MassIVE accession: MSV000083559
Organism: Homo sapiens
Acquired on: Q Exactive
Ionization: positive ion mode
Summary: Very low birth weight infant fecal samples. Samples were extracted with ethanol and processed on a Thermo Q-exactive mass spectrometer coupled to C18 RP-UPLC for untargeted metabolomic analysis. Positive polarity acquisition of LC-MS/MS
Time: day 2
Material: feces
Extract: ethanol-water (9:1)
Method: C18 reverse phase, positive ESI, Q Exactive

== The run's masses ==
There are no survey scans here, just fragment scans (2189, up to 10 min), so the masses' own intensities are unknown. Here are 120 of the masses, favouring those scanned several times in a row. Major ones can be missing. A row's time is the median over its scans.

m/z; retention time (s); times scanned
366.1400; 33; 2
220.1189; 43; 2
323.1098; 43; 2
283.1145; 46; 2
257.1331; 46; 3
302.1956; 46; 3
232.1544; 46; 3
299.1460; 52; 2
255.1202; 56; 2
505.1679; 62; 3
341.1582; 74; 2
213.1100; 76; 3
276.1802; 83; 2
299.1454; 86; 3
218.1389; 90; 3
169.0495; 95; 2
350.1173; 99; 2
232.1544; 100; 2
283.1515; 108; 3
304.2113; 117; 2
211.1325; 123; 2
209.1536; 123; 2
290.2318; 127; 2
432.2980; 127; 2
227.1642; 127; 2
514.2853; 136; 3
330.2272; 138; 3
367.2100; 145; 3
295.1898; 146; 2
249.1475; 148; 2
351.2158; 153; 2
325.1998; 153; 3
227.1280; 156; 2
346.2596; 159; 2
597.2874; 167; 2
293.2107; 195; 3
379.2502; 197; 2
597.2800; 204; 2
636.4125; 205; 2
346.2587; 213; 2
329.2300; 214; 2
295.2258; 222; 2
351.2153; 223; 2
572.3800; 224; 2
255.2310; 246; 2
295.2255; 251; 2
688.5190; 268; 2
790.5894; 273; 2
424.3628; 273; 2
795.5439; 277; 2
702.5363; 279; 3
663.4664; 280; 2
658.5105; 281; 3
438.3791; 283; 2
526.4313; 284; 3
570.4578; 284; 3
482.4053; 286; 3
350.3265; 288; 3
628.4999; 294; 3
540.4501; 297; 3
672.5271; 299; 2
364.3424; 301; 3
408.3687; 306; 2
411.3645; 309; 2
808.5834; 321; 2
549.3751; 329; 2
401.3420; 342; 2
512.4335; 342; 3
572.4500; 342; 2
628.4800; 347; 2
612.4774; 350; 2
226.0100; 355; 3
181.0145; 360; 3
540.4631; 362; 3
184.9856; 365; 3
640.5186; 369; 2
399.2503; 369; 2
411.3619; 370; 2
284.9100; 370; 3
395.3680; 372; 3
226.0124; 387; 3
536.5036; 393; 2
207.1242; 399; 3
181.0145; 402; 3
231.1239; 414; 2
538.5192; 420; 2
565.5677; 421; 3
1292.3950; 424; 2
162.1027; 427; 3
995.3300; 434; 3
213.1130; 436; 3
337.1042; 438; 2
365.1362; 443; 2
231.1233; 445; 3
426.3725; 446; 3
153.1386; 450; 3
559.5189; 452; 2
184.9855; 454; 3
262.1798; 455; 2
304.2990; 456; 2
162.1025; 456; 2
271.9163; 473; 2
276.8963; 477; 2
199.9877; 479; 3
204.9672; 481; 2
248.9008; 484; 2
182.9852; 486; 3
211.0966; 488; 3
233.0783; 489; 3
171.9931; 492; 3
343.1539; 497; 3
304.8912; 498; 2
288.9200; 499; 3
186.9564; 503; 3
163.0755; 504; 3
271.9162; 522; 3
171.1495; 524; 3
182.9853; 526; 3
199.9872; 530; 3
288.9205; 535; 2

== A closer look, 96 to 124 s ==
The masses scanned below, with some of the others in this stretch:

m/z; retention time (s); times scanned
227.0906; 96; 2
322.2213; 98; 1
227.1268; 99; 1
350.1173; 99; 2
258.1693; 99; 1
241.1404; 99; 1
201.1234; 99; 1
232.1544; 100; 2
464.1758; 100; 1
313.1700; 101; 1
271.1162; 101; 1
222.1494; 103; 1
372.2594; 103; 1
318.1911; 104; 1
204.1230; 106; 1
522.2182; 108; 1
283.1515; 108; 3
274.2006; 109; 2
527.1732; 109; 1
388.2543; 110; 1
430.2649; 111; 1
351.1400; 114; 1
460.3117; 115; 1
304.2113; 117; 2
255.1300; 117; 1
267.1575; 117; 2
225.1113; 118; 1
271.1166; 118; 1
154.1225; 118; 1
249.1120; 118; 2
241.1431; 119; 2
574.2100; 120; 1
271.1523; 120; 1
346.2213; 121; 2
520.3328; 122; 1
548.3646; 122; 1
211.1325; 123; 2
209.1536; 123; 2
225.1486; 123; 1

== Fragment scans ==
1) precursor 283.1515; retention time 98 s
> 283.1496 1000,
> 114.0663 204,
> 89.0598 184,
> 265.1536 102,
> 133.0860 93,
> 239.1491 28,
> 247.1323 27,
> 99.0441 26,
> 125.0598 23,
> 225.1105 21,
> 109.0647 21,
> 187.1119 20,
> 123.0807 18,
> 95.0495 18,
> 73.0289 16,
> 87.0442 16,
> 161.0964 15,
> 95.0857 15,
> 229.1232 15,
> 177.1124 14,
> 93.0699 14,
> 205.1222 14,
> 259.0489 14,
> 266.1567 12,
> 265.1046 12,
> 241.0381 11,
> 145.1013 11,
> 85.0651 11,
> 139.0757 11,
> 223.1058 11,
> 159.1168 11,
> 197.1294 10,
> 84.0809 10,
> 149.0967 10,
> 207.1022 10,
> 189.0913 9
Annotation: C13H24NaO5+; most likely C13H24O5 as [M+Na]+. No structure assigned. A better scan would help confirm this.

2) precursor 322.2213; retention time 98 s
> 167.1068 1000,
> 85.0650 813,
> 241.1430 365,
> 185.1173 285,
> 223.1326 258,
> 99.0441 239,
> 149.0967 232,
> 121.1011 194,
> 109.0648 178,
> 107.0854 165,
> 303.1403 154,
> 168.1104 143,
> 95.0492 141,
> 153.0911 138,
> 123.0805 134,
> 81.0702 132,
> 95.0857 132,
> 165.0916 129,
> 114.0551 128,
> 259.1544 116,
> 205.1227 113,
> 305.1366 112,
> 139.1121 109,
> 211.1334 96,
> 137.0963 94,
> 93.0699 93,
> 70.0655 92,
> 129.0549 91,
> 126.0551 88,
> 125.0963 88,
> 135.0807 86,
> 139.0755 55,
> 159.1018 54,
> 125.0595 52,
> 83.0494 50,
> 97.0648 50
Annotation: C15H32NO6+; most likely C15H28O6 as [M+NH4]+. No structure assigned.

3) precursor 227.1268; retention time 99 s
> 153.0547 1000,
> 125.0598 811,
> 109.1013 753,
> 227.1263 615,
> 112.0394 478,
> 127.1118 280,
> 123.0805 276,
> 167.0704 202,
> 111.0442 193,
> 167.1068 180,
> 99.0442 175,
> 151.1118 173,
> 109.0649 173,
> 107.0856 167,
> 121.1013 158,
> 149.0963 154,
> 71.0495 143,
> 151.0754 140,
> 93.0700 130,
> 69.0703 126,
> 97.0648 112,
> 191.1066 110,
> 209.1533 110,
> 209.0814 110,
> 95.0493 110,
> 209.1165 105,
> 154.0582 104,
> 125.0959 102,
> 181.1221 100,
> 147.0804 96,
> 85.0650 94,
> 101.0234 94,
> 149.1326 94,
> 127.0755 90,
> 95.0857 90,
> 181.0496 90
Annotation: The ion is C12H19O4+. A better scan would help confirm this.

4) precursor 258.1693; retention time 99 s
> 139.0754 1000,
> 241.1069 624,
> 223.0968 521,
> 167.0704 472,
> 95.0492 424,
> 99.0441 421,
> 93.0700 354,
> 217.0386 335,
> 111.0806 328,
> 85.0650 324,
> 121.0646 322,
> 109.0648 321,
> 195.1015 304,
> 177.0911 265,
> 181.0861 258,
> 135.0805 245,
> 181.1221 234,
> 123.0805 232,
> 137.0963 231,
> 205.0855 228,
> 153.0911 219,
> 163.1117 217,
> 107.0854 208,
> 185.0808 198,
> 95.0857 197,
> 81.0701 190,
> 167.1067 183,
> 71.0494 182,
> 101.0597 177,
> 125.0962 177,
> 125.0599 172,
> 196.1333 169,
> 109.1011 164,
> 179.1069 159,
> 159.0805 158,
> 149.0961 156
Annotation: Assigned ions: 139.0754 C8H11O2+, 99.0441 C5H7O2+, 95.0492 C6H7O+. C13H24NO4+; most likely C13H20O4 as [M+NH4]+. No structure assigned.

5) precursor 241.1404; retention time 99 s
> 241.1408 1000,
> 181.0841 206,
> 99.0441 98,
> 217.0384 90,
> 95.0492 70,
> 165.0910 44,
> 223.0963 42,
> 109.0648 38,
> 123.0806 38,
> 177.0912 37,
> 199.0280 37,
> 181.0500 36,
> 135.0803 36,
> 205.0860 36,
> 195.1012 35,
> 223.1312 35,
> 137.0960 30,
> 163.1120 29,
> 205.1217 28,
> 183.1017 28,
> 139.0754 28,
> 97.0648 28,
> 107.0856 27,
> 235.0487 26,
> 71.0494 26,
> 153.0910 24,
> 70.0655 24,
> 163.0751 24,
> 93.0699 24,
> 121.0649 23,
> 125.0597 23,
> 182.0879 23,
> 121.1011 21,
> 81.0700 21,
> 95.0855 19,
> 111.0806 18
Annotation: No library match. No confident formula.

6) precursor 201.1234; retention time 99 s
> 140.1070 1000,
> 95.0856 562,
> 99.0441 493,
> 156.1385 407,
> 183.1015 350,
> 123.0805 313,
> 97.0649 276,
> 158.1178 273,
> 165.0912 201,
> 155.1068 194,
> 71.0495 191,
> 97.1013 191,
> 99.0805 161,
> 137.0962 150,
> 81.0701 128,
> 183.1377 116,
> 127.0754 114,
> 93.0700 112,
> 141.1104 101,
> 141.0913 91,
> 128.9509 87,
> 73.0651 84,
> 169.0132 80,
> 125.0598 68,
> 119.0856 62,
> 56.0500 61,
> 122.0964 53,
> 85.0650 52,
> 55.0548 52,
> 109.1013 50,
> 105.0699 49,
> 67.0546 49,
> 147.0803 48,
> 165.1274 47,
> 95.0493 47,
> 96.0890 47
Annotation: The ion is C9H17N2O3+. A better scan would help confirm this.

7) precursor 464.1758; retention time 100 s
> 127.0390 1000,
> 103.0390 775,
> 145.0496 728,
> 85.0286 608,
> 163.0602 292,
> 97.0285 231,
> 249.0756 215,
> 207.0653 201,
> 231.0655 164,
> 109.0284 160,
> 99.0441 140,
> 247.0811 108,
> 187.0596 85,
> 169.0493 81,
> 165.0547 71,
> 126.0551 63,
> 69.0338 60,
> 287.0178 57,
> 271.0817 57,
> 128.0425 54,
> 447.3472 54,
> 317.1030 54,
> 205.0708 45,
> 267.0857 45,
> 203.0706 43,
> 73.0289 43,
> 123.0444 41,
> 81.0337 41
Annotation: Tentatively COc1cc(OC2OC(COC(=O)CC(C)(O)CC(=O)O)C(O)C(O)C2O)ccc1O or a related isomer (C19H26O12, [M+NH4]+).
Structure candidates for C19H26O12 [M+NH4]+, most likely first:
28% COc1cc(OC2OC(COC(=O)CC(C)(O)CC(=O)O)C(O)C(O)C2O)ccc1O
72% not listed

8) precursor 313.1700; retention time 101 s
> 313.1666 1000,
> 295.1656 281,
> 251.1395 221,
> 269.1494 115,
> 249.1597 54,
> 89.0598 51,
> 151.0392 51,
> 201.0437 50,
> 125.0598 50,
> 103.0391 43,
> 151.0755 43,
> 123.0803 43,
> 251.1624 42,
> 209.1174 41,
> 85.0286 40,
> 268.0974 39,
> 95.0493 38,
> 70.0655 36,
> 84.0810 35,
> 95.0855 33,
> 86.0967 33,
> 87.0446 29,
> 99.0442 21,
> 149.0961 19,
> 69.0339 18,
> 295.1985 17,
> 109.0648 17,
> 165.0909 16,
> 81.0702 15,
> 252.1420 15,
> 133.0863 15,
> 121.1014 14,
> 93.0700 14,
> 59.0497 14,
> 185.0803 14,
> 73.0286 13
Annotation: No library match. No confident formula. Low-mass fragments fit 103.0391 C4H7O3+, 89.0598 C4H9O2+, 85.0286 C4H5O2+, 84.0810 C5H10N+, 70.0655 C4H8N+.

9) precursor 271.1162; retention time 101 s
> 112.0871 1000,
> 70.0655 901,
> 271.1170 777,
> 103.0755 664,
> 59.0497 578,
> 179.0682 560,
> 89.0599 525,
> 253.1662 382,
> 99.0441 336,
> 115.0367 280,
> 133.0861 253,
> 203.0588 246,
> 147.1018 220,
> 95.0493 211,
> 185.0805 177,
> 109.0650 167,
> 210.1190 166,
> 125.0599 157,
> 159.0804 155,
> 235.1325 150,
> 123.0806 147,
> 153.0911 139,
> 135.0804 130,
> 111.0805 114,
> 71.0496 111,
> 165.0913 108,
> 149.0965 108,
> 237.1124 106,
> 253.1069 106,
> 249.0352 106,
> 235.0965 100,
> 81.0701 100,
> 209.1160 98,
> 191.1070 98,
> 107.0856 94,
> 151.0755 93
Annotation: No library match. No confident formula. Mass differences fit H2O to 253.1069. Low-mass fragments fit 149.0965 C10H13O+, 89.0599 C4H9O2+, 71.0496 C4H7O+, 70.0655 C4H8N+, 59.0497 C3H7O+.

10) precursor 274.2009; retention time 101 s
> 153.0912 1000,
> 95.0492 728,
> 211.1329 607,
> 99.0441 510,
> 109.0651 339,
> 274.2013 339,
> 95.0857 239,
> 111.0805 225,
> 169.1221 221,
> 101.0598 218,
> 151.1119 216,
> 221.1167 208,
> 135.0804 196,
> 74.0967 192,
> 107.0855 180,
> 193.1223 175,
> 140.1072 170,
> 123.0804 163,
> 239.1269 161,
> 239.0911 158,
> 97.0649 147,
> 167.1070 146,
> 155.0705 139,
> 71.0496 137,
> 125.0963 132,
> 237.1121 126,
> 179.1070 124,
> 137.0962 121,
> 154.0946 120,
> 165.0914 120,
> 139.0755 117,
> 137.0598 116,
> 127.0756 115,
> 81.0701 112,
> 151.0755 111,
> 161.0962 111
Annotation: Best ion formula, uncertain: C14H28NO4+.

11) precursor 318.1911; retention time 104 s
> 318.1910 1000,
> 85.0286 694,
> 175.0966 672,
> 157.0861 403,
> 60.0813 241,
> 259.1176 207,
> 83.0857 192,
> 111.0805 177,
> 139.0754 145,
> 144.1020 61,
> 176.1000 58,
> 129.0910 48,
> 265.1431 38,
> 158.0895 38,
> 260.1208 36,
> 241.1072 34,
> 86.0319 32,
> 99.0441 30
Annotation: Peaks explained: 259.1176 C12H19O6+, 175.0966 C8H15O4+, 157.0861 C8H13O3+, 85.0286 C4H5O2+, 83.0857 C6H11+, 60.0813 C3H10N+. Tentatively the lipid CAR 8:1;O2 (C15H27NO6, [M+H]+).

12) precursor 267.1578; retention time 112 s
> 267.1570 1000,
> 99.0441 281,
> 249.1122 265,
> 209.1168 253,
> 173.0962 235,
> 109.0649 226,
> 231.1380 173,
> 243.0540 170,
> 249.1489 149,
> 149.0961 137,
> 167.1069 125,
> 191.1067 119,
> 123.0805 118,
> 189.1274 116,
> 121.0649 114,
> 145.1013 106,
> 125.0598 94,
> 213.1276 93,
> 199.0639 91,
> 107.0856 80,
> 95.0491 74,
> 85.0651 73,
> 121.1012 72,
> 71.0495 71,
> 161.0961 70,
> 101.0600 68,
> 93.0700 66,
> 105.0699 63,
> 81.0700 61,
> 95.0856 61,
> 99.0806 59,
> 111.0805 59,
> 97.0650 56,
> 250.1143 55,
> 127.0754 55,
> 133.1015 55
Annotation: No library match. No confident formula. Mass differences fit 2 H2O to 231.1380. Low-mass fragments fit 145.1013 C11H13+, 107.0856 C8H11+, 105.0699 C8H9+, 93.0700 C7H9+, 81.0700 C6H9+.

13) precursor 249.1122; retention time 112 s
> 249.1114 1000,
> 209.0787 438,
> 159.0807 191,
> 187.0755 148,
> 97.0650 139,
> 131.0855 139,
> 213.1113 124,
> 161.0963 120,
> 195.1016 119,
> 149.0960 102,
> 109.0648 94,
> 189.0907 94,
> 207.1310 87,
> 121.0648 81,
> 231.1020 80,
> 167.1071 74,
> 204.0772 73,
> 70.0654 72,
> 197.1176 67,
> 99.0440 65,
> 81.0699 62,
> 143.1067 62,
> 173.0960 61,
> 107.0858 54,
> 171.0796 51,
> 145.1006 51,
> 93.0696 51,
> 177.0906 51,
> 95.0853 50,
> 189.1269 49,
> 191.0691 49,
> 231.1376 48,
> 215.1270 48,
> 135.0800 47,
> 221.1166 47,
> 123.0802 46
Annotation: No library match. No confident formula. Mass differences fit H2O to 231.1020, CO to 221.1166, C2H4O2 to 189.0907. Low-mass fragments fit 145.1006 C11H13+, 131.0855 C10H11+, 107.0858 C8H11+, 81.0699 C6H9+, 70.0654 C4H8N+.

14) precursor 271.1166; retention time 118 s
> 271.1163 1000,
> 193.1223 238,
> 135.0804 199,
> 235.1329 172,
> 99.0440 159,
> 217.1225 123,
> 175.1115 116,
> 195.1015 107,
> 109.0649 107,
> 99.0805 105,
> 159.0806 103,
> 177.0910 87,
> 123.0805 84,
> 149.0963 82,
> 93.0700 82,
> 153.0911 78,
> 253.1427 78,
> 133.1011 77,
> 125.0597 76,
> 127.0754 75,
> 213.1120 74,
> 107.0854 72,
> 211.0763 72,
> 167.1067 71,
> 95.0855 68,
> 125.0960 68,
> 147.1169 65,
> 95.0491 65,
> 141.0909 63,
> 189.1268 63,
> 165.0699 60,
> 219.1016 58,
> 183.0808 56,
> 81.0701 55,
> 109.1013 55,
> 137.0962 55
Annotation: Best ion formula, uncertain: C13H19O6+. A better scan would help confirm this.

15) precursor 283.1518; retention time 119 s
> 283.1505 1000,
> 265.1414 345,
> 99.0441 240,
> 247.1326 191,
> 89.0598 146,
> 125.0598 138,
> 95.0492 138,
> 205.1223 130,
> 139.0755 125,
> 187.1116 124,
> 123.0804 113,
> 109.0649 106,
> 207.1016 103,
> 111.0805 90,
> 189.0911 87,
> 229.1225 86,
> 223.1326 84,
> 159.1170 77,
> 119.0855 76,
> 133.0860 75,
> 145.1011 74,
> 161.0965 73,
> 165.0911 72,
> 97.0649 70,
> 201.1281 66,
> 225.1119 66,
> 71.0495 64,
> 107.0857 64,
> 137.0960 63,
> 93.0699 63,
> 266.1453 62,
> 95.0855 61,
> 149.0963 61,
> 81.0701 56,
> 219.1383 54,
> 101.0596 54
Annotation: C13H24NaO5+; most likely C13H24O5 as [M+Na]+. No structure assigned. A better scan would help confirm this.

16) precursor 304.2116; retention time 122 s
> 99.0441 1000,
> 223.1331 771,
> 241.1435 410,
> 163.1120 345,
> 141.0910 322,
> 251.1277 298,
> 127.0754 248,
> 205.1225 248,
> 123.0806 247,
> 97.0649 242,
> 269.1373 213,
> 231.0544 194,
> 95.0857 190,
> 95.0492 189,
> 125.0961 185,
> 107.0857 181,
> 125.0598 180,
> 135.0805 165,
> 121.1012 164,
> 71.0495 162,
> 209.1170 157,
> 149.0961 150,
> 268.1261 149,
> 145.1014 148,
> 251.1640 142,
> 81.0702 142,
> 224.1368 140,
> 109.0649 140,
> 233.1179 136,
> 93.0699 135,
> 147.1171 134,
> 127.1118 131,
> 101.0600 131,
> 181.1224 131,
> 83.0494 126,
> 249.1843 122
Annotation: C15H30NO5+; most likely C15H26O5 as [M+NH4]+. No structure assigned. Another ion of the same compound would help confirm this.

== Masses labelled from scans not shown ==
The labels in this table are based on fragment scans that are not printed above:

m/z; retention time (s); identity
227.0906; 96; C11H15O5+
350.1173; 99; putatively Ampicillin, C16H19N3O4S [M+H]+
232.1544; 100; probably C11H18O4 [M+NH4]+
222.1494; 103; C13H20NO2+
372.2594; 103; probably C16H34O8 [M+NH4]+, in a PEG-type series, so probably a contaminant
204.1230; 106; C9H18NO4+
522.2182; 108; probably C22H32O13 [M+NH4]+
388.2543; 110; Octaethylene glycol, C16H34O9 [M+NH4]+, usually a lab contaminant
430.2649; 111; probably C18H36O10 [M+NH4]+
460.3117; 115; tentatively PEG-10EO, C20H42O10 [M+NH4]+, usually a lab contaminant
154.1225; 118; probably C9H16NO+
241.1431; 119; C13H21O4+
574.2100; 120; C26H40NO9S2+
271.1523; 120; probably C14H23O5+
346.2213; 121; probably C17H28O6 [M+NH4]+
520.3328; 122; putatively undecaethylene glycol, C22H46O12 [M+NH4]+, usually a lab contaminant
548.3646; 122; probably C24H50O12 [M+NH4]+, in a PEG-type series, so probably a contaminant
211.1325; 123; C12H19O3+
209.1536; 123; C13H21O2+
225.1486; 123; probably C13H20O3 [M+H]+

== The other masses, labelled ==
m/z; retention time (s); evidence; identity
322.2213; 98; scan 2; probably C15H28O6 [M+NH4]+
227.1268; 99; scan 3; probably C12H19O4+
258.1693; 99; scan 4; probably C13H20O4 [M+NH4]+
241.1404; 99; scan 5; unlabelled
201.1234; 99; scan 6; probably C9H17N2O3+
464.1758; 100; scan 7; tentatively COc1cc(OC2OC(COC(=O)CC(C)(O)CC(=O)O)C(O)C(O)C2O)ccc1O or an isomer, C19H26O12 [M+NH4]+
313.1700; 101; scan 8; unlabelled
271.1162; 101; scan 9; unlabelled
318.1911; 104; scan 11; tentatively CAR 8:1;O2, C15H27NO6 [M+H]+
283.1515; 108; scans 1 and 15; probably C13H24O5 [M+Na]+
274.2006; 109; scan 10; tentatively C14H28NO4+
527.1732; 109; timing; probably [M+Na]+ of the molecule that gives 522.2182 (C22H32O13)
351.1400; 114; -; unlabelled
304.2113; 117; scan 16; probably C15H26O5 [M+NH4]+
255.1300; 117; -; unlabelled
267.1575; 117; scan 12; unlabelled
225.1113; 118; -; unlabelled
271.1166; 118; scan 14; tentatively C13H19O6+
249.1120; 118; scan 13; unlabelled

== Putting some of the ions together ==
- At 108 s, 2 masses probably come from one molecule, C22H32O13: 522.2182 [M+NH4]+ and 527.1732 [M+Na]+.